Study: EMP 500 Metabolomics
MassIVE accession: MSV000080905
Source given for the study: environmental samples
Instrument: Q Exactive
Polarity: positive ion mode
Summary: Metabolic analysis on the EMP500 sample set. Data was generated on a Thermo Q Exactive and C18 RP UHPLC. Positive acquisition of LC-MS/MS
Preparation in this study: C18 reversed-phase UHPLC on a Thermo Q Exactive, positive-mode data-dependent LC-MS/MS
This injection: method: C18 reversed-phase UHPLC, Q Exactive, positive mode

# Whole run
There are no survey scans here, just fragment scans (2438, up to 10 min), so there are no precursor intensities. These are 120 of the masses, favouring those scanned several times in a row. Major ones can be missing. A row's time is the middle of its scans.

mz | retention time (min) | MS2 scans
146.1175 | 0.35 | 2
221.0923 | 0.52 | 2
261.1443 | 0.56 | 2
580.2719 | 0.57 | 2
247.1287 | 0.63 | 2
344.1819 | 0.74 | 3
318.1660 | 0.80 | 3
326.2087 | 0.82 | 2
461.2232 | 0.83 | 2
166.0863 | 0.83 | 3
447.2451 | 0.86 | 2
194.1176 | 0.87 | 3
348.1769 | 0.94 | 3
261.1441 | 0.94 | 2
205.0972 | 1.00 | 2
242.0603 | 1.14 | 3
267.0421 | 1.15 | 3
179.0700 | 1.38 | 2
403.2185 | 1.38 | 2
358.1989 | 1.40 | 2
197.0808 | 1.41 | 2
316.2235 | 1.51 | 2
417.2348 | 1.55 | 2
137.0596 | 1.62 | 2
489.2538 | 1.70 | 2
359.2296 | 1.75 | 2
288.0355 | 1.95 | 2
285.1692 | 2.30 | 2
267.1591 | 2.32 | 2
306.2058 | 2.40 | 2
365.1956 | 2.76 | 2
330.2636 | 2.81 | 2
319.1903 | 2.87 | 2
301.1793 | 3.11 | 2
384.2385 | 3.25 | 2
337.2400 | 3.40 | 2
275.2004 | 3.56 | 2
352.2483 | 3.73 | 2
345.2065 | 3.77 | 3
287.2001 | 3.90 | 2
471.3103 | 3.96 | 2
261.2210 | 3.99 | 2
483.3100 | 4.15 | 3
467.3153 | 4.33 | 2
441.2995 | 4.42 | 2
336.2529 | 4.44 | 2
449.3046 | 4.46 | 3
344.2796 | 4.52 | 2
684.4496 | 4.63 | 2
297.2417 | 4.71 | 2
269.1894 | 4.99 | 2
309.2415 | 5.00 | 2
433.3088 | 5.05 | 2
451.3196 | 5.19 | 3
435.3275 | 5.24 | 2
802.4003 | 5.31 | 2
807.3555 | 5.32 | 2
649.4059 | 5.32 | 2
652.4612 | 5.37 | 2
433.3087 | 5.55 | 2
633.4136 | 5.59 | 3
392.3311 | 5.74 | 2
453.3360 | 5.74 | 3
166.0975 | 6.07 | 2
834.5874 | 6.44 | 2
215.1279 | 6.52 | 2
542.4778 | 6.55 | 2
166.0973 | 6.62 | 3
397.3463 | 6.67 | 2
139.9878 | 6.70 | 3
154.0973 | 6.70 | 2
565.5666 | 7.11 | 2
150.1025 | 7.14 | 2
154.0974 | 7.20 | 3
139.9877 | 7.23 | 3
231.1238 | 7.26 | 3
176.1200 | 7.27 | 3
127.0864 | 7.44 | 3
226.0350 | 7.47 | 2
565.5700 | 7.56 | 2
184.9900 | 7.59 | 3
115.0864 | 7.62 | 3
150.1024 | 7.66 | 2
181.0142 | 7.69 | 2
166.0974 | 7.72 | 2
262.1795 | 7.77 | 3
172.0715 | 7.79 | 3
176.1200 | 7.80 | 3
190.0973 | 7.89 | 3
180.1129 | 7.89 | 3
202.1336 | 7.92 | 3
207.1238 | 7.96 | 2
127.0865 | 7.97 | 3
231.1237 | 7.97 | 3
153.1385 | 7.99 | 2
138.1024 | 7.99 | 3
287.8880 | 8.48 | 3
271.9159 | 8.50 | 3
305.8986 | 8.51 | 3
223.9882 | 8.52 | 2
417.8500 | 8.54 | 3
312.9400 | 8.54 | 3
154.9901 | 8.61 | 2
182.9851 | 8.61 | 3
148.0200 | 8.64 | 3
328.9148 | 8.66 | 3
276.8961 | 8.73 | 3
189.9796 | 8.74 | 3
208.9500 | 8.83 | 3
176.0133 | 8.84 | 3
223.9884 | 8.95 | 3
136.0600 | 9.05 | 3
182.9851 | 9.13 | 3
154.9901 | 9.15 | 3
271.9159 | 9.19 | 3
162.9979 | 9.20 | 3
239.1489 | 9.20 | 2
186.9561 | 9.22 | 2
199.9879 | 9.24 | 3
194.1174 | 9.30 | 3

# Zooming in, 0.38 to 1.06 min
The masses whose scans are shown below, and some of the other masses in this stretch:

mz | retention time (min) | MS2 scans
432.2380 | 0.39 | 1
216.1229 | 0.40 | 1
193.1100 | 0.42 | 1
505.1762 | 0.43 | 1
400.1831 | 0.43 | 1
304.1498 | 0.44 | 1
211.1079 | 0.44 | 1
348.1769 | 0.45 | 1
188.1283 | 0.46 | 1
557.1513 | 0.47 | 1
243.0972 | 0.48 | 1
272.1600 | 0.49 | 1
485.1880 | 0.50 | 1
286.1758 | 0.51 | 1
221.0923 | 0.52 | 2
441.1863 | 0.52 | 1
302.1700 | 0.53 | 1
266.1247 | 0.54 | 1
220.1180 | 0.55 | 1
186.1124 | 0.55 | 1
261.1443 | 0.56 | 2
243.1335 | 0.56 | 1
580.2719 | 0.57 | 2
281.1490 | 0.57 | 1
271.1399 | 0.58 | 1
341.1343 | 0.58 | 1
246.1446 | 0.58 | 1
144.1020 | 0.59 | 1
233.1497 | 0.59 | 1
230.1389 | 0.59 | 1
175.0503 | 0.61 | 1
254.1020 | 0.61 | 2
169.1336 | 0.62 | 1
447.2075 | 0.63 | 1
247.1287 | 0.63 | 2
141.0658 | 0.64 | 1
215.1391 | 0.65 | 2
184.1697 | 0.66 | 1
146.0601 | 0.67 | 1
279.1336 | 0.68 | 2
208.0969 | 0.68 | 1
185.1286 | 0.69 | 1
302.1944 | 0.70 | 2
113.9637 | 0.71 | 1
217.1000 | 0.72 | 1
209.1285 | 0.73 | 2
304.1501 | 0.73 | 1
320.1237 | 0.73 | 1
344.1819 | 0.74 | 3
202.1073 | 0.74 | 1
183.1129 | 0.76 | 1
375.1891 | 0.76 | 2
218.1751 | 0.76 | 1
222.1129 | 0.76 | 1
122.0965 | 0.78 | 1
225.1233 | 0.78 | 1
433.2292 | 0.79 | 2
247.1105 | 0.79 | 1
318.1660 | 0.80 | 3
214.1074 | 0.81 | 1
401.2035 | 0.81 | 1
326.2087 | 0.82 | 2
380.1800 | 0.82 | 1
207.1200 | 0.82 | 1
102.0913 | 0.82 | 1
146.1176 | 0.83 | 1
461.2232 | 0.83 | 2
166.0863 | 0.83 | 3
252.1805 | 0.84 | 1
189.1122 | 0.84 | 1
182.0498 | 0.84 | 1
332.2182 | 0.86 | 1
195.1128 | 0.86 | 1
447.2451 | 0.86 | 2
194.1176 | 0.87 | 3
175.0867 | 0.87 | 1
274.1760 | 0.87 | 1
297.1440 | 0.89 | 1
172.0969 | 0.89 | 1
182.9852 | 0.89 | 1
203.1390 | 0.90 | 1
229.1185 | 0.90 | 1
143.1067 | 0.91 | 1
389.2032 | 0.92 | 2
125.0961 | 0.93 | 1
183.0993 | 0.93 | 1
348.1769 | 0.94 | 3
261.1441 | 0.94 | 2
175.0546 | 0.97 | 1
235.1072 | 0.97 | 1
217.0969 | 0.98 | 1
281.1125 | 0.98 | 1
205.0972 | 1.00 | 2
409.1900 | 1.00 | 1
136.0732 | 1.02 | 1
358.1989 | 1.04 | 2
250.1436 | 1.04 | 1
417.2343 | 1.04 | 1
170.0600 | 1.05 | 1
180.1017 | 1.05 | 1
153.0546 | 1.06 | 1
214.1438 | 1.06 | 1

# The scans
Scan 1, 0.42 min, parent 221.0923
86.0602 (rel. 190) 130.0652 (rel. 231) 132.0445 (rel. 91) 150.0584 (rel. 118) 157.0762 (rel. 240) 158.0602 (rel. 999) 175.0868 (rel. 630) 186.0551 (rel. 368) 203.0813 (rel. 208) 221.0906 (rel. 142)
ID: C11H13N2O3+; most likely C11H12N2O3 as [M+H]+. No structure assigned.
Peak assignments: 221.0906 = C11H13N2O3+ (precursor); 203.0813 = C11H11N2O2+; 186.0551 = C11H8NO2+; 175.0868 = C10H11N2O+; 158.0602 = C10H8NO+; 157.0762 = C10H9N2+; 132.0445 = C8H6NO+; 130.0652 = C9H8N+; 86.0602 = C4H8NO+
Ranked candidates for C11H12N2O3 [M+H]+: Oxindolylalanine, NC(CC1C(=O)Nc2ccccc21)C(=O)O, p=0.38; 2-amino-3-(3-hydroxyindol-3-yl)propanoic acid, NC(CC1(O)C=Nc2ccccc21)C(=O)O, p=0.06; O=CC1CC2(O)c3ccccc3NC2(O)N1, p=0.04; other, p=0.52

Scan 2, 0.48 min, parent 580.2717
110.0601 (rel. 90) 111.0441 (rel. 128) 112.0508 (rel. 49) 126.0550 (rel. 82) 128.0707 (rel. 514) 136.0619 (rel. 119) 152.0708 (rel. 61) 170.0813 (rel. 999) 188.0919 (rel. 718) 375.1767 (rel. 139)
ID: [M+H]+ of C24H41N3O13; a weak lead is CC(=O)NC1C(C)OC(OC2C(O)C(OC3C(O)C(O)OC(C)C3NC(C)=O)OC(C)C2NC(C)=O)C(O)C1O or something close to it. Likely class: Organooxygen compounds.
Peak assignments: 375.1767 = C16H27N2O8+; 188.0919 = C8H14NO4+; 170.0813 = C8H12NO3+; 152.0708 = C8H10NO2+; 128.0707 = C6H10NO2+; 126.0550 = C6H8NO2+; 112.0508 = C4H6N3O+; 111.0441 = C6H7O2+; 110.0601 = C6H8NO+
Ranked candidates for C24H41N3O13 [M+H]+: CC(=O)NC1C(C)OC(OC2C(O)C(OC3C(O)C(O)OC(C)C3NC(C)=O)OC(C)C2NC(C)=O)C(O)C1O, p=0.08; CC(=O)NC1C(OC2C(O)C(C)OC(OC3C(O)C(C)OC(O)C3NC(C)=O)C2NC(C)=O)OC(C)C(O)C1O (in silico), p=0.03; other, p=0.89

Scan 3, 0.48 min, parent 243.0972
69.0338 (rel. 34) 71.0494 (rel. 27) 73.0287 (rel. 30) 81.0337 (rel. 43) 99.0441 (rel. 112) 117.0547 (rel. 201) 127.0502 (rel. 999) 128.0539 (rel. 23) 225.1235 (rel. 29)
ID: C10H14N2O5, seen as [M+H]+. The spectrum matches Thymidine, Cc1cn(C2CC(O)C(CO)O2)c(=O)nc1O (MSI level 2). A positional isomer or stereoisomer could give the same spectrum. (Nucleosides, nucleotides, and analogues > Pyrimidine nucleosides).
Peak assignments: 127.0502 = C5H7N2O2+ (piece *n1cc(C)c(O)nc1=O); 117.0547 = C5H9O3+ (piece *C1CC(O)C(CO)O1); 99.0441 = C5H7O2+; 81.0337 = C5H5O+; 73.0287 = C3H5O2+; 71.0494 = C4H7O+; 69.0338 = C4H5O+

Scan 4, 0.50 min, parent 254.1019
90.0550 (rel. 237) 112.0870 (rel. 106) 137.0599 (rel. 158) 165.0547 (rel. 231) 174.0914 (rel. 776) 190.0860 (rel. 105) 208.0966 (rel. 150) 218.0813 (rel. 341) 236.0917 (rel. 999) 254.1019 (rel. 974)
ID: C12H16NO5+; most likely C12H15NO5 as [M+H]+. No structure assigned.
Peak assignments: 254.1019 = C12H16NO5+ (precursor); 236.0917 = C12H14NO4+; 218.0813 = C12H12NO3+; 208.0966 = C11H14NO3+; 190.0860 = C11H12NO2+; 174.0914 = C11H12NO+; 165.0547 = C9H9O3+; 137.0599 = C8H9O2+; 90.0550 = C3H8NO2+

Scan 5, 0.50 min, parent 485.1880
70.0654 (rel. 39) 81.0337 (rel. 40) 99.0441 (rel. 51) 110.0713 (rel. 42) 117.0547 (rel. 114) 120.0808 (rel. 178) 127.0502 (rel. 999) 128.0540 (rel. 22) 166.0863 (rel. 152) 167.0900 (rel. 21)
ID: Comes out with scan 3, and the two masses fit one molecule, C10H14N2O5, as [M+H]+ there and [2M+H]+ here. So this ion is probably C20H29N4O10+.
Peak assignments: 166.0863 = C9H12NO2+; 127.0502 = C5H7N2O2+; 120.0808 = C8H10N+; 117.0547 = C5H9O3+; 110.0713 = C5H8N3+; 99.0441 = C5H7O2+

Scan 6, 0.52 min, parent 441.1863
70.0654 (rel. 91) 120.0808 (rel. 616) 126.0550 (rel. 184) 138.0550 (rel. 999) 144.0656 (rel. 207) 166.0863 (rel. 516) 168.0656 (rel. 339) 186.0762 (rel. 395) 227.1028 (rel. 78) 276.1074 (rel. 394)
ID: C20H29N2O9+; most likely C20H28N2O9 as [M+H]+. No structure assigned.
Peak assignments: 276.1074 = C11H18NO7+; 227.1028 = C10H15N2O4+; 186.0762 = C8H12NO4+; 168.0656 = C8H10NO3+; 166.0863 = C9H12NO2+; 144.0656 = C6H10NO3+; 138.0550 = C7H8NO2+; 126.0550 = C6H8NO2+; 120.0808 = C8H10N+; 70.0654 = C4H8N+

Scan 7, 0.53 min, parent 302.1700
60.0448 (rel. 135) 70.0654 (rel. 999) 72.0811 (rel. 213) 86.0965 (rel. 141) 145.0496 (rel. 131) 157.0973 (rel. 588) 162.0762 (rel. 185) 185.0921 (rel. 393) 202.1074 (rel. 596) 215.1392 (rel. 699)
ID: C13H24N3O5+; most likely C13H23N3O5 as [M+H]+. No structure assigned. Likely class: Carboxylic acids and derivatives.
Peak assignments: 215.1392 = C10H19N2O3+; 202.1074 = C9H16NO4+; 185.0921 = C8H13N2O3+; 162.0762 = C6H12NO4+; 157.0973 = C7H13N2O2+; 145.0496 = C6H9O4+; 86.0965 = C5H12N+; 72.0811 = C4H10N+; 70.0654 = C4H8N+; 60.0448 = C2H6NO+

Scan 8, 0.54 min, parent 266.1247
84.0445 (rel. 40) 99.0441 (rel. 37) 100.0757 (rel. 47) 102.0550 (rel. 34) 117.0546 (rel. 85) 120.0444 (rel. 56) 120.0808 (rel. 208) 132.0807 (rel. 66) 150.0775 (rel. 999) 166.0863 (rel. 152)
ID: C11H16N5O3+; most likely C11H15N5O3 as [M+H]+. No structure assigned.
Peak assignments: 166.0863 = C9H12NO2+; 150.0775 = C6H8N5+; 132.0807 = C9H10N+; 120.0808 = C8H10N+; 120.0444 = C7H6NO+; 117.0546 = C5H9O3+; 100.0757 = C5H10NO+
Ranked candidates for C11H15N5O3 [M+H]+: N6-Methyl-deoxyadenosine, CNc1ncnc2c1ncn2C1CC(O)C(CO)O1, p=0.14; other, p=0.86

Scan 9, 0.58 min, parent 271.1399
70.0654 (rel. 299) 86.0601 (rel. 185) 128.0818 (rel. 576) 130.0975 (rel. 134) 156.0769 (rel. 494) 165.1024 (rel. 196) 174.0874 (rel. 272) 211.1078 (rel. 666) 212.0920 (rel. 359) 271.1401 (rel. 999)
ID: C11H19N4O4+; most likely C11H18N4O4 as [M+H]+. No structure assigned. Likely class: Carboxylic acids and derivatives.
Peak assignments: 271.1401 = C11H19N4O4+ (precursor); 212.0920 = C10H14NO4+; 211.1078 = C10H15N2O3+; 174.0874 = C6H12N3O3+; 165.1024 = C9H13N2O+; 156.0769 = C6H10N3O2+; 130.0975 = C5H12N3O+; 128.0818 = C5H10N3O+; 86.0601 = C4H8NO+; 70.0654 = C4H8N+
Ranked candidates for C11H18N4O4 [M+H]+: N=C(N)NCCCC(=O)C(=O)N1CCCC1C(=O)O (in silico), p=0.19; other, p=0.81

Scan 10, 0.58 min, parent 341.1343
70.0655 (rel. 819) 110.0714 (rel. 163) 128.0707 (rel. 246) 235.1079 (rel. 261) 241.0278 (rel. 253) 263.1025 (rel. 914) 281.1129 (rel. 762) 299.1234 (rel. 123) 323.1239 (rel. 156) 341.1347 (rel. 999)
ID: C15H21N2O7+; most likely C15H20N2O7 as [M+H]+. No structure assigned.
Peak assignments: 341.1347 = C15H21N2O7+ (precursor); 323.1239 = C15H19N2O6+; 299.1234 = C13H19N2O6+; 281.1129 = C13H17N2O5+; 263.1025 = C13H15N2O4+; 235.1079 = C12H15N2O3+; 128.0707 = C6H10NO2+; 70.0655 = C4H8N+

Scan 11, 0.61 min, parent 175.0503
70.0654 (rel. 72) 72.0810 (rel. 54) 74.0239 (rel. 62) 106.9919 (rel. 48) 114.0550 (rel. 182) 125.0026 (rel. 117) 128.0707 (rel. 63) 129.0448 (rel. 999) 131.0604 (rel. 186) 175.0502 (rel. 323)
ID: C9H7N2O2+; most likely C9H6N2O2 as [M+H]+. No structure assigned.
Peak assignments: 175.0502 = C9H7N2O2+ (precursor); 131.0604 = C8H7N2+; 129.0448 = C8H5N2+

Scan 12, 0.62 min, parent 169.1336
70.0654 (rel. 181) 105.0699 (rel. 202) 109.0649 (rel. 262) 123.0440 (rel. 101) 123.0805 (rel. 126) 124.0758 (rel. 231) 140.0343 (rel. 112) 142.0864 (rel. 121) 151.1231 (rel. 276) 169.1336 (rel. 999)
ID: C9H17N2O+; most likely C9H16N2O as [M+H]+. No structure assigned.
Peak assignments: 169.1336 = C9H17N2O+ (precursor); 151.1231 = C9H15N2+; 124.0758 = C7H10NO+; 123.0805 = C8H11O+; 109.0649 = C7H9O+; 105.0699 = C8H9+; 70.0654 = C4H8N+
Ranked candidates for C9H16N2O [M+H]+: N-[4-(dimethylamino)but-2-ynyl]-N-methylacetamide, CC(=O)N(C)CC#CCN(C)C, p=0.06; 3-(ethylhydrazinylidene)cycloheptan-1-one, CCNN=C1CCCCC(=O)C1, p=0.05; other, p=0.89

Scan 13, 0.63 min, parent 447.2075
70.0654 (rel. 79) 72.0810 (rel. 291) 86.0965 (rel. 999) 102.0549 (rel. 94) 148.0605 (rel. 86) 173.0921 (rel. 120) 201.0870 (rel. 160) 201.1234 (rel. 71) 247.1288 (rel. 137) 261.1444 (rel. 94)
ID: C18H31N4O9+; most likely C18H30N4O9 as [M+H]+. No structure assigned.
Peak assignments: 261.1444 = C11H21N2O5+; 247.1288 = C10H19N2O5+; 201.1234 = C9H17N2O3+; 201.0870 = C8H13N2O4+; 173.0921 = C7H13N2O3+; 148.0605 = C5H10NO4+; 102.0549 = C4H8NO2+; 86.0965 = C5H12N+; 72.0810 = C4H10N+; 70.0654 = C4H8N+

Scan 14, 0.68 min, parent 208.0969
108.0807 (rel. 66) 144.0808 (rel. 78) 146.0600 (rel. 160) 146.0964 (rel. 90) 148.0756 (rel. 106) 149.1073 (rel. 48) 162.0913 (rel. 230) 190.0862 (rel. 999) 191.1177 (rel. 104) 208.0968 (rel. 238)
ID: Ion formula C11H14NO3+; adduct and structure open.
Peak assignments: 208.0968 = C11H14NO3+ (precursor); 190.0862 = C11H12NO2+; 162.0913 = C10H12NO+; 148.0756 = C9H10NO+; 146.0964 = C10H12N+; 146.0600 = C9H8NO+; 144.0808 = C10H10N+; 108.0807 = C7H10N+

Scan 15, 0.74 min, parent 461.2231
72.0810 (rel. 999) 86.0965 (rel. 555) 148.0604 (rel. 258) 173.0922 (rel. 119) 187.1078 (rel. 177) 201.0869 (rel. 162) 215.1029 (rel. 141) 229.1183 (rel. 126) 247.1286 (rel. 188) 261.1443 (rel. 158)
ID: C19H33N4O9+; most likely C19H32N4O9 as [M+H]+. No structure assigned.
Peak assignments: 261.1443 = C11H21N2O5+; 247.1286 = C10H19N2O5+; 229.1183 = C10H17N2O4+; 215.1029 = C9H15N2O4+; 201.0869 = C8H13N2O4+; 187.1078 = C8H15N2O3+; 173.0922 = C7H13N2O3+; 148.0604 = C5H10NO4+; 86.0965 = C5H12N+; 72.0810 = C4H10N+

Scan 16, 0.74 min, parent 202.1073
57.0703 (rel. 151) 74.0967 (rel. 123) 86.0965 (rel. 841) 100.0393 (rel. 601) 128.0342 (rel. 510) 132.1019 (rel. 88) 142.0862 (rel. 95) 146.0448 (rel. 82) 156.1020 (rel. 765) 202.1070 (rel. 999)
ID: Ion formula C9H16NO4+; adduct and structure open.
Peak assignments: 202.1070 = C9H16NO4+ (precursor); 156.1020 = C8H14NO2+; 146.0448 = C5H8NO4+; 142.0862 = C7H12NO2+; 132.1019 = C6H14NO2+; 128.0342 = C5H6NO3+; 100.0393 = C4H6NO2+; 86.0965 = C5H12N+; 74.0967 = C4H12N+; 57.0703 = C4H9+

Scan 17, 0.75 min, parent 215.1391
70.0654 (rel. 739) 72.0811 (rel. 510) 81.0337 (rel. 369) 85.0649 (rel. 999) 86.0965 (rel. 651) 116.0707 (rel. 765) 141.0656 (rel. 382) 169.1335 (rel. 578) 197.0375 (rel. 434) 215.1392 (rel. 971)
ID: Ion formula C10H19N2O3+; adduct and structure open.
Peak assignments: 215.1392 = C10H19N2O3+ (precursor); 169.1335 = C9H17N2O+; 141.0656 = C6H9N2O2+; 116.0707 = C5H10NO2+; 86.0965 = C5H12N+; 85.0649 = C5H9O+; 81.0337 = C5H5O+; 72.0811 = C4H10N+; 70.0654 = C4H8N+

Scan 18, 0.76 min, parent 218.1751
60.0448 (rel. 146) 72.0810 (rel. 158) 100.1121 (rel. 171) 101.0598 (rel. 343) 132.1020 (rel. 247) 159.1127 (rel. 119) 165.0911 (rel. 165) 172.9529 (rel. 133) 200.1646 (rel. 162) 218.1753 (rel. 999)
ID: Ion formula C11H24NO3+; adduct and structure open.
Peak assignments: 218.1753 = C11H24NO3+ (precursor); 200.1646 = C11H22NO2+; 132.1020 = C6H14NO2+; 101.0598 = C5H9O2+; 100.1121 = C6H14N+; 72.0810 = C4H10N+; 60.0448 = C2H6NO+

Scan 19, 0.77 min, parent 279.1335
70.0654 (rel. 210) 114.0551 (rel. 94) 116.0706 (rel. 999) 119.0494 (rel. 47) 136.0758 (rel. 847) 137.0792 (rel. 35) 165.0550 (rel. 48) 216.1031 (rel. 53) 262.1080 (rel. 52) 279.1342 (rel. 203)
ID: C14H18N2O4, seen as [M+H]+. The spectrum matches tyrosyl-proline, C(N)(Cc1ccc(O)cc1)C(=O)N1CCCC1C(=O)O (MSI level 2).
Peak assignments: 279.1342 = C14H19N2O4+ (precursor); 262.1080 = C14H16NO4+; 136.0758 = C8H10NO+ tyrosine immonium; 119.0494 = C8H7O+; 116.0706 = C5H10NO2+ (piece *N1CCCC1C(=O)O); 114.0551 = C5H8NO2+ (piece *N1CCCC1C(=O)O); 70.0654 = C4H8N+ pyrrolinium (proline/pyrrolidine immonium)

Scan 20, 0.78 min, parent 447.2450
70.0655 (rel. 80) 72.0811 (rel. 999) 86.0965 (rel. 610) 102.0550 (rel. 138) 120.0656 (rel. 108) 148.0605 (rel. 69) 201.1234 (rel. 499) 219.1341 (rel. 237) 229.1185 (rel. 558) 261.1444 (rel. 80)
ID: C19H35N4O8+; most likely C19H34N4O8 as [M+H]+. No structure assigned. Likely class: Polypeptides.
Peak assignments: 261.1444 = C11H21N2O5+; 229.1185 = C10H17N2O4+; 219.1341 = C9H19N2O4+; 201.1234 = C9H17N2O3+; 148.0605 = C5H10NO4+; 120.0656 = C4H10NO3+; 102.0550 = C4H8NO2+; 86.0965 = C5H12N+; 72.0811 = C4H10N+; 70.0655 = C4H8N+
Ranked candidates for C19H34N4O8 [M+H]+: CCC(C)C(NC(=O)C(CCC(=O)O)NC(=O)C(N)C(C)C)C(=O)NC(CO)C(=O)O (in silico), p=0.16; other, p=0.84

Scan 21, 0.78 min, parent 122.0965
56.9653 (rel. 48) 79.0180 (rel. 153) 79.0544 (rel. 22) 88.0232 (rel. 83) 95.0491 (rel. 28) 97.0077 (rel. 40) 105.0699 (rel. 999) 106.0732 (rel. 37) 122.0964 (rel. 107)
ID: Ion formula C8H12N+; adduct and structure open.
Peak assignments: 122.0964 = C8H12N+ (precursor); 105.0699 = C8H9+

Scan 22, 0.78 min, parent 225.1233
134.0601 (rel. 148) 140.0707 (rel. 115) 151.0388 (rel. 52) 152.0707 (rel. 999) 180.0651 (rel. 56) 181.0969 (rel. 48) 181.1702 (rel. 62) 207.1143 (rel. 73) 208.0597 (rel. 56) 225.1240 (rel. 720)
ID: C11H17N2O3+; most likely C11H16N2O3 as [M+H]+. No structure assigned.
Peak assignments: 225.1240 = C11H17N2O3+ (precursor); 181.0969 = C9H13N2O2+; 180.0651 = C9H10NO3+; 152.0707 = C8H10NO2+; 151.0388 = C8H7O3+; 140.0707 = C7H10NO2+; 134.0601 = C8H8NO+
Ranked candidates for C11H16N2O3 [M+H]+: CCC(=O)NCc1c(CO)cnc(C)c1O, p=0.24; other, p=0.76

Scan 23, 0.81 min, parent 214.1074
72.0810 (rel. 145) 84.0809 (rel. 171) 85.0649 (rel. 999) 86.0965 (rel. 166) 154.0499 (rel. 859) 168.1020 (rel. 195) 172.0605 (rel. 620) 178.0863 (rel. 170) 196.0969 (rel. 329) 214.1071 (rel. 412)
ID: C10H16NO4+; most likely C10H15NO4 as [M+H]+. No structure assigned.
Peak assignments: 214.1071 = C10H16NO4+ (precursor); 196.0969 = C10H14NO3+; 178.0863 = C10H12NO2+; 172.0605 = C7H10NO4+; 168.1020 = C9H14NO2+; 154.0499 = C7H8NO3+; 86.0965 = C5H12N+; 85.0649 = C5H9O+; 84.0809 = C5H10N+; 72.0810 = C4H10N+

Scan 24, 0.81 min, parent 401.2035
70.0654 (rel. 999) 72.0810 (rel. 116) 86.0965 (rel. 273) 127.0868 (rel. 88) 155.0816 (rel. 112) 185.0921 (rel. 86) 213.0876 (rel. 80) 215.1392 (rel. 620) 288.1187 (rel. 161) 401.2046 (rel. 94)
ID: C17H29N4O7+; most likely C17H28N4O7 as [M+H]+. No structure assigned. Likely class: Polypeptides.
Peak assignments: 401.2046 = C17H29N4O7+ (precursor); 288.1187 = C11H18N3O6+; 215.1392 = C10H19N2O3+; 213.0876 = C9H13N2O4+; 185.0921 = C8H13N2O3+; 155.0816 = C7H11N2O2+; 127.0868 = C6H11N2O+; 86.0965 = C5H12N+; 72.0810 = C4H10N+; 70.0654 = C4H8N+
Ranked candidates for C17H28N4O7 [M+H]+: CC(C)C(NC(=O)C1CCCN1C(=O)C(CCC(=O)O)NC(=O)CN)C(=O)O (in silico), p=0.13; other, p=0.87

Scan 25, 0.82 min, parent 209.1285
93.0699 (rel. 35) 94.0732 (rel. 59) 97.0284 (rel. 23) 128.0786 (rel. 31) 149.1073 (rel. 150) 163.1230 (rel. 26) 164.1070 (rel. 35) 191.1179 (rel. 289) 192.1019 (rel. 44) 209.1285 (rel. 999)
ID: Ion formula C11H17N2O2+; adduct and structure open.
Peak assignments: 209.1285 = C11H17N2O2+ (precursor); 192.1019 = C11H14NO2+; 191.1179 = C11H15N2O+; 164.1070 = C10H14NO+; 163.1230 = C10H15N2+; 149.1073 = C9H13N2+; 97.0284 = C5H5O2+; 93.0699 = C7H9+

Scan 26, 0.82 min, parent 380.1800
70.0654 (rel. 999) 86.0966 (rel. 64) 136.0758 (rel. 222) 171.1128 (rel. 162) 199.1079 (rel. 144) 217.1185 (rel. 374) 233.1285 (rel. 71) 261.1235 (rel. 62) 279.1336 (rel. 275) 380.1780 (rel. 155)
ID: C18H26N3O6+; most likely C18H25N3O6 as [M+H]+. No structure assigned.
Peak assignments: 380.1780 = C18H26N3O6+ (precursor); 279.1336 = C14H19N2O4+; 261.1235 = C14H17N2O3+; 233.1285 = C13H17N2O2+; 217.1185 = C9H17N2O4+; 199.1079 = C9H15N2O3+; 171.1128 = C8H15N2O2+; 136.0758 = C8H10NO+; 86.0966 = C5H12N+; 70.0654 = C4H8N+
Ranked candidates for C18H25N3O6 [M+H]+: Tyr-Pro-Thr, CC(O)C(NC(=O)C1CCCN1C(=O)C(N)Cc1ccc(O)cc1)C(=O)O, p=0.49; Thr-Pro-Tyr, CC(O)C(N)C(=O)N1CCCC1C(=O)NC(Cc1ccc(O)cc1)C(=O)O, p=0.04; other, p=0.47

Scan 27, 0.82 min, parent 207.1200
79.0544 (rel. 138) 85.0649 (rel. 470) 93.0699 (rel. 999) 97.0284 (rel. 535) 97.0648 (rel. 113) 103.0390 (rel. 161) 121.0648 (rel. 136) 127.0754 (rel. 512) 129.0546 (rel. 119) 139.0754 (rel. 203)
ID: By mass alone: 93.0699 C7H9+, 79.0544 C6H7+. No confident formula. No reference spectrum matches.

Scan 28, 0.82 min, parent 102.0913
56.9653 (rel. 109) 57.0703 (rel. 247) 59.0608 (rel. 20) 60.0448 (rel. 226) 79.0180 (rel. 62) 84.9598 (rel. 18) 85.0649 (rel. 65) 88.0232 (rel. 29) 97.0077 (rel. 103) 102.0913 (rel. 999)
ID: Ion formula C5H12NO+; adduct and structure open.
Peak assignments: 102.0913 = C5H12NO+ (precursor); 85.0649 = C5H9O+; 60.0448 = C2H6NO+; 57.0703 = C4H9+

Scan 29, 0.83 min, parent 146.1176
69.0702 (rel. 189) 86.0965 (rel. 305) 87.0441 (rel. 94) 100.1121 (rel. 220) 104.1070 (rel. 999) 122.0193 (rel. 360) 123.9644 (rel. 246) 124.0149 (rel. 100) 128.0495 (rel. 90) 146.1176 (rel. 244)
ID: Ion formula C7H16NO2+; adduct and structure open.
Peak assignments: 146.1176 = C7H16NO2+ (precursor); 104.1070 = C5H14NO+; 100.1121 = C6H14N+; 87.0441 = C4H7O2+; 86.0965 = C5H12N+; 69.0702 = C5H9+

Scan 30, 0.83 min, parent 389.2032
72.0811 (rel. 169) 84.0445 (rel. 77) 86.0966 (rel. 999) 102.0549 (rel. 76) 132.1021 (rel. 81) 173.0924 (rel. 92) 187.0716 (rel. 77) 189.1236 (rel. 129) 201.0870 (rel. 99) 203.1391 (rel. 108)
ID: C16H29N4O7+; most likely C16H28N4O7 as [M+H]+. No structure assigned.
Peak assignments: 203.1391 = C9H19N2O3+; 201.0870 = C8H13N2O4+; 189.1236 = C8H17N2O3+; 187.0716 = C7H11N2O4+; 173.0924 = C7H13N2O3+; 132.1021 = C6H14NO2+; 102.0549 = C4H8NO2+; 86.0966 = C5H12N+; 84.0445 = C4H6NO+; 72.0811 = C4H10N+

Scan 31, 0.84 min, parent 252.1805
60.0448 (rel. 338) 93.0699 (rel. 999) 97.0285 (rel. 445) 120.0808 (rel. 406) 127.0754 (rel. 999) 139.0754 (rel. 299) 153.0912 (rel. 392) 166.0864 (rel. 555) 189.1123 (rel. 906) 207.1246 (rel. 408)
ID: By mass alone: 60.0448 C2H6NO+. Ranked ion formulas (unconfirmed): C11H26NO5+ 0.47. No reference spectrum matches.

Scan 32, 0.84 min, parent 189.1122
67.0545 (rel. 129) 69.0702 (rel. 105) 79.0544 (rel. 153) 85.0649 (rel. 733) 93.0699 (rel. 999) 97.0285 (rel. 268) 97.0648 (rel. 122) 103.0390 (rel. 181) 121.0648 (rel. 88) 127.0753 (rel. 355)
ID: Ion formula C9H17O4+; adduct and structure open.
Peak assignments: 127.0753 = C7H11O2+; 121.0648 = C8H9O+; 103.0390 = C4H7O3+; 97.0648 = C6H9O+; 97.0285 = C5H5O2+; 93.0699 = C7H9+; 85.0649 = C5H9O+; 79.0544 = C6H7+; 69.0702 = C5H9+; 67.0545 = C5H7+

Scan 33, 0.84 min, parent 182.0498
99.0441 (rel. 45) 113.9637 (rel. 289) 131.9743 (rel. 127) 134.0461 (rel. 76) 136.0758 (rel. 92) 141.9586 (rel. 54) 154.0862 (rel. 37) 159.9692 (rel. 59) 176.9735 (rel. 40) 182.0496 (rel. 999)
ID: Probably not a sample metabolite as such: iron adduct ion, FeC7H14N2+. A better scan would help confirm this.

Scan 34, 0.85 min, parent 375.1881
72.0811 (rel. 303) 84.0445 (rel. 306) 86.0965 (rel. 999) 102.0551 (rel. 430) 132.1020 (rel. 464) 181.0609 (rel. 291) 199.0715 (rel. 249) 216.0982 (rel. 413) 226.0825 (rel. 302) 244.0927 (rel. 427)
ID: C15H27N4O7+; most likely C15H26N4O7 as [M+H]+. No structure assigned.
Peak assignments: 244.0927 = C9H14N3O5+; 226.0825 = C9H12N3O4+; 216.0982 = C8H14N3O4+; 199.0715 = C8H11N2O4+; 181.0609 = C8H9N2O3+; 132.1020 = C6H14NO2+; 102.0551 = C4H8NO2+; 86.0965 = C5H12N+; 84.0445 = C4H6NO+; 72.0811 = C4H10N+
Ranked candidates for C15H26N4O7 [M+H]+: Asn-Glu-Ile, CCC(C)C(NC(=O)C(CCC(=O)O)NC(=O)C(N)CC(N)=O)C(=O)O, p=0.09; Asn-Glu-Leu, CC(C)CC(NC(=O)C(CCC(=O)O)NC(=O)C(N)CC(N)=O)C(=O)O, p=0.06; other, p=0.85

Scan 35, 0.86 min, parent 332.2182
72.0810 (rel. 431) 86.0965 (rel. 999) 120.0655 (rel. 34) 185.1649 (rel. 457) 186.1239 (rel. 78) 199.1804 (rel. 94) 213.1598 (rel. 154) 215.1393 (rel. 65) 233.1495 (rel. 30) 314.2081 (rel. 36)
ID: C15H30N3O5+; most likely C15H29N3O5 as [M+H]+. No structure assigned.
Peak assignments: 215.1393 = C10H19N2O3+; 213.1598 = C11H21N2O2+; 199.1804 = C11H23N2O+; 186.1239 = C8H16N3O2+; 185.1649 = C10H21N2O+; 86.0965 = C5H12N+; 72.0810 = C4H10N+
Ranked candidates for C15H29N3O5 [M+H]+: Leu-Val-Thr, CC(C)CC(N)C(=O)NC(C(=O)NC(C(=O)O)C(C)O)C(C)C, p=0.09; Ile-Val-Thr, CCC(C)C(N)C(=O)NC(C(=O)NC(C(=O)O)C(C)O)C(C)C, p=0.03; other, p=0.88

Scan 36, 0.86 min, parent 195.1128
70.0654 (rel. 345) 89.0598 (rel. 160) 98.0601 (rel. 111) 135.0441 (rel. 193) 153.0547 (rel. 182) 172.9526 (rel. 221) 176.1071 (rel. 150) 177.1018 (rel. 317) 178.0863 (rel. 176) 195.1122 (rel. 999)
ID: Ion formula C10H15N2O2+; adduct and structure open.
Peak assignments: 195.1122 = C10H15N2O2+ (precursor); 178.0863 = C10H12NO2+; 177.1018 = C10H13N2O+; 135.0441 = C8H7O2+; 98.0601 = C5H8NO+; 70.0654 = C4H8N+
Ranked candidates: O=C1C2CCCN2C(=O)C2CCCN12 as [M+H]+, p=0.30; 1,2-Dehydrosalsolinol, CC1=NCCc2cc(O)c(O)cc21 as [M+NH4]+, p=0.03; other, p=0.67

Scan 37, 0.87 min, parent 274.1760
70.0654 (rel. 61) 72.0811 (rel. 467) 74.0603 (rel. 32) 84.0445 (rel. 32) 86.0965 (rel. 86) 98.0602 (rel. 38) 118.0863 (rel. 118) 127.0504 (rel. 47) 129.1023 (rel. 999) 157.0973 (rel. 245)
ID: C12H24N3O4+; most likely C12H23N3O4 as [M+H]+. No structure assigned.
Peak assignments: 157.0973 = C7H13N2O2+; 129.1023 = C6H13N2O+; 127.0504 = C5H7N2O2+; 118.0863 = C5H12NO2+; 86.0965 = C5H12N+; 72.0811 = C4H10N+; 70.0654 = C4H8N+
Ranked candidates for C12H23N3O4 [M+H]+: Gly-Val-Val, CC(C)C(NC(=O)C(NC(=O)CN)C(C)C)C(=O)O, p=0.45; Val-Gly-Val, CC(C)C(N)C(=O)NCC(=O)NC(C(=O)O)C(C)C, p=0.05; other, p=0.50

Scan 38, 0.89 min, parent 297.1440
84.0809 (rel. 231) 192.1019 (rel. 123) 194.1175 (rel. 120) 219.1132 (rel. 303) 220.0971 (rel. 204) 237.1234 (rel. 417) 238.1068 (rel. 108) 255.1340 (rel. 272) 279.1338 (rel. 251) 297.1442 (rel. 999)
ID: C14H21N2O5+; most likely C14H20N2O5 as [M+H]+. No structure assigned.
Peak assignments: 297.1442 = C14H21N2O5+ (precursor); 279.1338 = C14H19N2O4+; 255.1340 = C12H19N2O4+; 238.1068 = C12H16NO4+; 237.1234 = C12H17N2O3+; 220.0971 = C12H14NO3+; 219.1132 = C12H15N2O2+; 194.1175 = C11H16NO2+; 192.1019 = C11H14NO2+; 84.0809 = C5H10N+
Ranked candidates for C14H20N2O5 [M+H]+: CC(=O)NC(CCCC[n+]1cc([O-])ccc1CO)C(=O)O, p=0.06; CC(=O)NC(CCCCNCC(=O)c1ccco1)C(=O)O (in silico), p=0.06; other, p=0.88

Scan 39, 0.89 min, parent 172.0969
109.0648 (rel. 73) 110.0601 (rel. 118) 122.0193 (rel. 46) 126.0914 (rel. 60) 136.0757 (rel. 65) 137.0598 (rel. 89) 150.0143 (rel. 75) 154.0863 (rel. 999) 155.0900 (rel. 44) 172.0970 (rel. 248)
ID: Ion formula C8H14NO3+; adduct and structure open.
Peak assignments: 172.0970 = C8H14NO3+ (precursor); 154.0863 = C8H12NO2+; 137.0598 = C8H9O2+; 136.0757 = C8H10NO+; 126.0914 = C7H12NO+; 110.0601 = C6H8NO+; 109.0648 = C7H9O+

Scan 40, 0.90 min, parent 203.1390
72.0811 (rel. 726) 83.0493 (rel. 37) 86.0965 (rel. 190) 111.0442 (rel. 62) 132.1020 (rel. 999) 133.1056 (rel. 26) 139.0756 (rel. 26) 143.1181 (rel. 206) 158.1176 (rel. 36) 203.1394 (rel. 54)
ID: C9H19N2O3+; most likely C9H18N2O3 as [M+H]+. No structure assigned. Likely class: Carboxylic acids and derivatives.
Peak assignments: 203.1394 = C9H19N2O3+ (precursor); 143.1181 = C7H15N2O+; 132.1020 = C6H14NO2+; 111.0442 = C6H7O2+; 86.0965 = C5H12N+; 72.0811 = C4H10N+
Ranked candidates for C9H18N2O3 [M+H]+: COC(=O)C(NC(=O)C(C)N)C(C)C (in silico), p=0.15; other, p=0.85

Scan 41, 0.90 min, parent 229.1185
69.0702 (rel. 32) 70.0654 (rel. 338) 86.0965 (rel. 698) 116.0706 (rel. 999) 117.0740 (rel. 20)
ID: Ion formula C10H17N2O4+; adduct and structure open.
Peak assignments: 116.0706 = C5H10NO2+; 86.0965 = C5H12N+; 70.0654 = C4H8N+

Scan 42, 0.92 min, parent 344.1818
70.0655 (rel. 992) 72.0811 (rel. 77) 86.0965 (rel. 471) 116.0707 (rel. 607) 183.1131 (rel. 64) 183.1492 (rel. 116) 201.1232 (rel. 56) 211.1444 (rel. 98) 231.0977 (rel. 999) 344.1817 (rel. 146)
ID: C15H26N3O6+; most likely C15H25N3O6 as [M+H]+. No structure assigned. Likely class: Polypeptides.
Peak assignments: 344.1817 = C15H26N3O6+ (precursor); 231.0977 = C9H15N2O5+; 211.1444 = C11H19N2O2+; 201.1232 = C9H17N2O3+; 183.1492 = C10H19N2O+; 183.1131 = C9H15N2O2+; 116.0707 = C5H10NO2+; 86.0965 = C5H12N+; 72.0811 = C4H10N+; 70.0655 = C4H8N+
Ranked candidates for C15H25N3O6 [M+H]+: Ile-Asp-Pro, CCC(C)C(N)C(=O)NC(CC(=O)O)C(=O)N1CCCC1C(=O)O, p=0.49; Leu-Asp-Pro, CC(C)CC(N)C(=O)NC(CC(=O)O)C(=O)N1CCCC1C(=O)O, p=0.11; other, p=0.40

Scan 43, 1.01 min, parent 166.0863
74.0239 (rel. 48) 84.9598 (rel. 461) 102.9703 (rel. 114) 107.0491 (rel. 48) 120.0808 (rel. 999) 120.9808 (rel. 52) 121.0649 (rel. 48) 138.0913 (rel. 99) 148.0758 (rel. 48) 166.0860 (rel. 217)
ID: Ion formula C9H12NO2+; adduct and structure open. May be an in-source fragment.
Peak assignments: 166.0860 = C9H12NO2+ (precursor); 148.0758 = C9H10NO+; 138.0913 = C8H12NO+; 121.0649 = C8H9O+; 120.0808 = C8H10N+; 107.0491 = C7H7O+; 74.0239 = C2H4NO2+

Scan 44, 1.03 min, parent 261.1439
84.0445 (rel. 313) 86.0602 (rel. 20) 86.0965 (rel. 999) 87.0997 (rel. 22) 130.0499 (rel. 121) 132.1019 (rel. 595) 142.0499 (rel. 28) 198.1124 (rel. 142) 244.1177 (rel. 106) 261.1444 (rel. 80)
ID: Neutral formula C11H20N2O5 ([M+H]+); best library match gamma-Glutamylleucine, SMILES CC(C)CC(NC(=O)CCC(N)C(=O)O)C(=O)O. A positional isomer or stereoisomer could give the same spectrum.
Peak assignments: 261.1444 = C11H21N2O5+ (precursor); 244.1177 = C11H18NO5+; 198.1124 = C10H16NO3+; 142.0499 = C6H8NO3+; 132.1019 = C6H14NO2+; 130.0499 = C5H8NO3+; 86.0965 = C5H12N+; 86.0602 = C4H8NO+; 84.0445 = C4H6NO+

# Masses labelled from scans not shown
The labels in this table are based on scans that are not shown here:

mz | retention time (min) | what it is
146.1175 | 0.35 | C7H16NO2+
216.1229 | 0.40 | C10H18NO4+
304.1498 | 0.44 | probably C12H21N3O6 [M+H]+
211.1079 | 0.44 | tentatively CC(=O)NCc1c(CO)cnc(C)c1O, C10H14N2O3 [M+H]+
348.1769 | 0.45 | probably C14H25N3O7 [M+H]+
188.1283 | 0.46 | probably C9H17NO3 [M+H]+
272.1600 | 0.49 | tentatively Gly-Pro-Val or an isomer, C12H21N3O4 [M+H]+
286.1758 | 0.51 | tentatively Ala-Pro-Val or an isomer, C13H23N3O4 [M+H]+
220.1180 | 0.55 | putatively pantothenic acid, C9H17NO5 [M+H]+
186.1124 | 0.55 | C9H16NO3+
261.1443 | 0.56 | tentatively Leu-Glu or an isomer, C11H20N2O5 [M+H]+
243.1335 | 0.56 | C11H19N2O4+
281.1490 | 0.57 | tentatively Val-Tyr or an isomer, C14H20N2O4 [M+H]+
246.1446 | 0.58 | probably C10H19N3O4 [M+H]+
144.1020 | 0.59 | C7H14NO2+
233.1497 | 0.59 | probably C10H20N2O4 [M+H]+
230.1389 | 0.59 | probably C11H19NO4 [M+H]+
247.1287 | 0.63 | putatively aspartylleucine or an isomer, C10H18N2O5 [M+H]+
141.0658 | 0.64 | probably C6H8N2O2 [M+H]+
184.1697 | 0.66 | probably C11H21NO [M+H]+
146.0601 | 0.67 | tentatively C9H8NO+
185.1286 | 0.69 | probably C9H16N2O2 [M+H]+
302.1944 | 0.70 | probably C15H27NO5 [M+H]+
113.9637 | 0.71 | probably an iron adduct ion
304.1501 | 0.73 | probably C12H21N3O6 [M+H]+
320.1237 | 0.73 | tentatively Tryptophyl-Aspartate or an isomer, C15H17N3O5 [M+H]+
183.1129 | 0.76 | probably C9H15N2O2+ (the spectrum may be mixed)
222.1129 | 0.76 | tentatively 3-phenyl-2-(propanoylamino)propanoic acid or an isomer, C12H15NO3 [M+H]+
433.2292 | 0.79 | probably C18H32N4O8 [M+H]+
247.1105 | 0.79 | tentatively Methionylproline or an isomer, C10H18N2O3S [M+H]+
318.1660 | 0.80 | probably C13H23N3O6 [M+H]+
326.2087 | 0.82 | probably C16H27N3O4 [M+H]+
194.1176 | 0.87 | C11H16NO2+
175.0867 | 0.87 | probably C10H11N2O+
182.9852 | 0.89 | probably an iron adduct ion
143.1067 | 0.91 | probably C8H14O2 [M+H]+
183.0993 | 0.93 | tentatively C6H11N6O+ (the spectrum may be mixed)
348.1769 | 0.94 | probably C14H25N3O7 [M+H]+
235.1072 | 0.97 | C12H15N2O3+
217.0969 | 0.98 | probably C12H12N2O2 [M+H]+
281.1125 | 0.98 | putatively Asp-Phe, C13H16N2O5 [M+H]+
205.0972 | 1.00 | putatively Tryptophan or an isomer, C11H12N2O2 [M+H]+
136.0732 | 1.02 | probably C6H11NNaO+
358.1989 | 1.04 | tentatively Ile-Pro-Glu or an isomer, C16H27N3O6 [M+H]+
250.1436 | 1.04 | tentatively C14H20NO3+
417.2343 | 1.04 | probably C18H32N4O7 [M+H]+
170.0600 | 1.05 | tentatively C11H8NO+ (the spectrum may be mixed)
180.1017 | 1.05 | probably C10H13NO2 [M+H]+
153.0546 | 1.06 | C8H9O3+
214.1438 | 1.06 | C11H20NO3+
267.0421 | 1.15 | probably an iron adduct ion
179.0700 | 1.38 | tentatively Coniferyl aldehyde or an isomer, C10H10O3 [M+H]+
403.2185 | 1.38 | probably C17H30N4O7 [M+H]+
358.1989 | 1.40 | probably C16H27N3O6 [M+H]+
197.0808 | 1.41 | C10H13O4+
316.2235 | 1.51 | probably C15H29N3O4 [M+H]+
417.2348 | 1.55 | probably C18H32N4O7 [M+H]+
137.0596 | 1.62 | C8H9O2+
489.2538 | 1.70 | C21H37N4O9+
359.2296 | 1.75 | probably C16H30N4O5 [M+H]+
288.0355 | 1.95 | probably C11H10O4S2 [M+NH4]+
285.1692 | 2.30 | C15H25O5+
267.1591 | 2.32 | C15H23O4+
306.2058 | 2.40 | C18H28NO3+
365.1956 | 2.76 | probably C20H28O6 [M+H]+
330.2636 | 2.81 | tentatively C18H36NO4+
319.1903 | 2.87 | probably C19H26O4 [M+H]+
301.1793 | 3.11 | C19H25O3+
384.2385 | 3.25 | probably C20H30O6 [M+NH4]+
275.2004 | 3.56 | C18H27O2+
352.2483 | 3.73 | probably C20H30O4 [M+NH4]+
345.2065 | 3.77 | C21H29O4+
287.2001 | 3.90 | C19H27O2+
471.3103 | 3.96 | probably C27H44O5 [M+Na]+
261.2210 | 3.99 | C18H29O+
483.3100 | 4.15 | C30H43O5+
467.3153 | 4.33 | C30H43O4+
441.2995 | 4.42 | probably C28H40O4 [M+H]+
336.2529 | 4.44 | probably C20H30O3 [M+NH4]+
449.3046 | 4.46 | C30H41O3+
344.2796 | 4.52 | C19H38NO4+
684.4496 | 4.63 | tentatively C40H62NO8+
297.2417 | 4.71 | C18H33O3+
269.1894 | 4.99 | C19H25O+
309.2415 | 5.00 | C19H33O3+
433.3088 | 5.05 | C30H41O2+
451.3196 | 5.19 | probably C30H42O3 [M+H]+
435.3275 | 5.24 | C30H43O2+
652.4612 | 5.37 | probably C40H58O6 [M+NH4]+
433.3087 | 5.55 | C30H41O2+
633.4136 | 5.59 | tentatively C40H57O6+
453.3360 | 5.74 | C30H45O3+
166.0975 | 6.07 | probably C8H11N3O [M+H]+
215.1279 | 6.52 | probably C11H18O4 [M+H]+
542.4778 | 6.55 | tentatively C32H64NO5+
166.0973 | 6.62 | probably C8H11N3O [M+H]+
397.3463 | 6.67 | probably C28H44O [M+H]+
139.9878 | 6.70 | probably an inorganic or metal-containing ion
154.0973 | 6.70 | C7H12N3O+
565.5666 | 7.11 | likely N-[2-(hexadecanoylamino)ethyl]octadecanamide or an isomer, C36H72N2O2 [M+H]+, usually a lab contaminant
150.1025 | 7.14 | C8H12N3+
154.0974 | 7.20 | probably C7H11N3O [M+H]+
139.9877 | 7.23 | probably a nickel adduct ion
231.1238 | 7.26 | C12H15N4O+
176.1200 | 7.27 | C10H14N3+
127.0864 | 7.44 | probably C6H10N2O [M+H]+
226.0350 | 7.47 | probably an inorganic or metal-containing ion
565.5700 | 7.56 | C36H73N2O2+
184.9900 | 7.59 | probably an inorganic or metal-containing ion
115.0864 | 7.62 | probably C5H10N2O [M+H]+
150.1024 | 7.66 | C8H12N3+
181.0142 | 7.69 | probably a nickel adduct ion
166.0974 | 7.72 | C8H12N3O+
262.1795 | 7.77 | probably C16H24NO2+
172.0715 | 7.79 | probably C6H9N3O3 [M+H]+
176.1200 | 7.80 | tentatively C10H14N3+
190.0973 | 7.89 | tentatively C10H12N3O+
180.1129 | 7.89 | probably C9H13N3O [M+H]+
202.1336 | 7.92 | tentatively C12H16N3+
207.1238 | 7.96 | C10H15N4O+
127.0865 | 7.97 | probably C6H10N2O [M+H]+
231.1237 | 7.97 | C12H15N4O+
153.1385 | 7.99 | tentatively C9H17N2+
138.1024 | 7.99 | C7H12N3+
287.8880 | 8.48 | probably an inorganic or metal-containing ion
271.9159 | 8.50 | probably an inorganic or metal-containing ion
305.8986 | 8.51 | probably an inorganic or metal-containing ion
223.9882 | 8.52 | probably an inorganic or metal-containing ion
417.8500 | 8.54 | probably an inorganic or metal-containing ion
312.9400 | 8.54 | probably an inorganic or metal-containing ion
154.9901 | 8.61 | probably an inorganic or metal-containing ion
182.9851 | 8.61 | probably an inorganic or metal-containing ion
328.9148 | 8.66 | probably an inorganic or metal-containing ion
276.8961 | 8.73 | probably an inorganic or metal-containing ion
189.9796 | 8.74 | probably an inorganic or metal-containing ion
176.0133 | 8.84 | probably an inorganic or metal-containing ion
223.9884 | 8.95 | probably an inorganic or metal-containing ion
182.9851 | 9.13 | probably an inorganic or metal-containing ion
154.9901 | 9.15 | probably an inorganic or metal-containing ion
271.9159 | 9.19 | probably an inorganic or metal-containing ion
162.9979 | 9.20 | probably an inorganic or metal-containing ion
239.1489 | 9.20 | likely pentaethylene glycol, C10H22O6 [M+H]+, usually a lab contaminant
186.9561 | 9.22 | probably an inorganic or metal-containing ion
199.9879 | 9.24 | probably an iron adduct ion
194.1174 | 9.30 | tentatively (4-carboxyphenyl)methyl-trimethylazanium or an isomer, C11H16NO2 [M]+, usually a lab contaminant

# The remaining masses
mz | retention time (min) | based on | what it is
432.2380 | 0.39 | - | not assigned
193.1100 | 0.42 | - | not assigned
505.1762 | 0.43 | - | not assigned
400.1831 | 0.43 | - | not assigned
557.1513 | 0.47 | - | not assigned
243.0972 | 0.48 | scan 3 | putatively Thymidine, C10H14N2O5 [M+H]+
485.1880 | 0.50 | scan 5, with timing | probably [2M+H]+ of the molecule that gives 243.0972 (putatively Thymidine)
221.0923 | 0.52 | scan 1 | probably C11H12N2O3 [M+H]+
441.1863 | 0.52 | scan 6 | probably C20H28N2O9 [M+H]+
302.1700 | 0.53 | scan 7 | probably C13H23N3O5 [M+H]+
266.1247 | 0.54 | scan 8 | probably C11H15N5O3 [M+H]+
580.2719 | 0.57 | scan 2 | tentatively CC(=O)NC1C(C)OC(OC2C(O)C(OC3C(O)C(O)OC(C)C3NC(C)=O)OC(C)C2NC(C)=O)C(O)C1O or an isomer, C24H41N3O13 [M+H]+
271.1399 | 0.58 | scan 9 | probably C11H18N4O4 [M+H]+
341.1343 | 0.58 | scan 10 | probably C15H20N2O7 [M+H]+
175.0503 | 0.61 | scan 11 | probably C9H6N2O2 [M+H]+
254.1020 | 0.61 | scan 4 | probably C12H15NO5 [M+H]+
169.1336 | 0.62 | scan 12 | probably C9H16N2O [M+H]+
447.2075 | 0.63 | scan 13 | probably C18H30N4O9 [M+H]+
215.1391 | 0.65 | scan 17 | C10H19N2O3+
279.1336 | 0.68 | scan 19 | putatively tyrosyl-proline, C14H18N2O4 [M+H]+
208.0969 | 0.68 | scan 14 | C11H14NO3+
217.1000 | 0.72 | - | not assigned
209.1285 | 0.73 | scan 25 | C11H17N2O2+
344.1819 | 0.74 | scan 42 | probably C15H25N3O6 [M+H]+
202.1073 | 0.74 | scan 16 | C9H16NO4+
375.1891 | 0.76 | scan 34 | probably C15H26N4O7 [M+H]+
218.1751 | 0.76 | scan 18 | C11H24NO3+
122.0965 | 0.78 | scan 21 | C8H12N+
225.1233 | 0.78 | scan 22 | probably C11H16N2O3 [M+H]+
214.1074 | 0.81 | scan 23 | probably C10H15NO4 [M+H]+
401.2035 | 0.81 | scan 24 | probably C17H28N4O7 [M+H]+
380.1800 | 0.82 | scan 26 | probably C18H25N3O6 [M+H]+
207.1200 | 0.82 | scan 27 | not assigned
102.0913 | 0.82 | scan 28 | C5H12NO+
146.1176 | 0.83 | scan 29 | C7H16NO2+
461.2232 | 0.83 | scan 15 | probably C19H32N4O9 [M+H]+
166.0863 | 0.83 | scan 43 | C9H12NO2+
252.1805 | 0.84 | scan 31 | not assigned
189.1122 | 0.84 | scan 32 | C9H17O4+
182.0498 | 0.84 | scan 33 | probably an iron adduct ion
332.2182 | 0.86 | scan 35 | probably C15H29N3O5 [M+H]+
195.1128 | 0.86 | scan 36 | C10H15N2O2+
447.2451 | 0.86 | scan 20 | probably C19H34N4O8 [M+H]+
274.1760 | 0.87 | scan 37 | probably C12H23N3O4 [M+H]+
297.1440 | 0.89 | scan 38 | probably C14H20N2O5 [M+H]+
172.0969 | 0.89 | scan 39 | C8H14NO3+
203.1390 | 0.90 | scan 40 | probably C9H18N2O3 [M+H]+
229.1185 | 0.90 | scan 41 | C10H17N2O4+
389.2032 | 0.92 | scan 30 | probably C16H28N4O7 [M+H]+
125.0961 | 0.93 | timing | probably [M+H-H2O]+ of the molecule that gives 143.1067 (C8H14O2)
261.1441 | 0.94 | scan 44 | putatively gamma-Glutamylleucine or an isomer, C11H20N2O5 [M+H]+
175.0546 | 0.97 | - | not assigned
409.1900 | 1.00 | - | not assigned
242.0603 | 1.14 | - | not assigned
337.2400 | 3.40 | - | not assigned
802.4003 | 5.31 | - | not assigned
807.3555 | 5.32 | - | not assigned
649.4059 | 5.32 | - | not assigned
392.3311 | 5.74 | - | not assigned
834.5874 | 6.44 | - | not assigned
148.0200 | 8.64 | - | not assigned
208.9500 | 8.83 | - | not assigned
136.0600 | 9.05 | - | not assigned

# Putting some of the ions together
- At 0.48 min, 2 masses probably come from one molecule, putatively Thymidine (C10H14N2O5): 243.0972 [M+H]+ and 485.1880 [2M+H]+.
- At 0.91 min, 2 masses probably come from one molecule, C8H14O2: 143.1067 [M+H]+ and 125.0961 [M+H-H2O]+.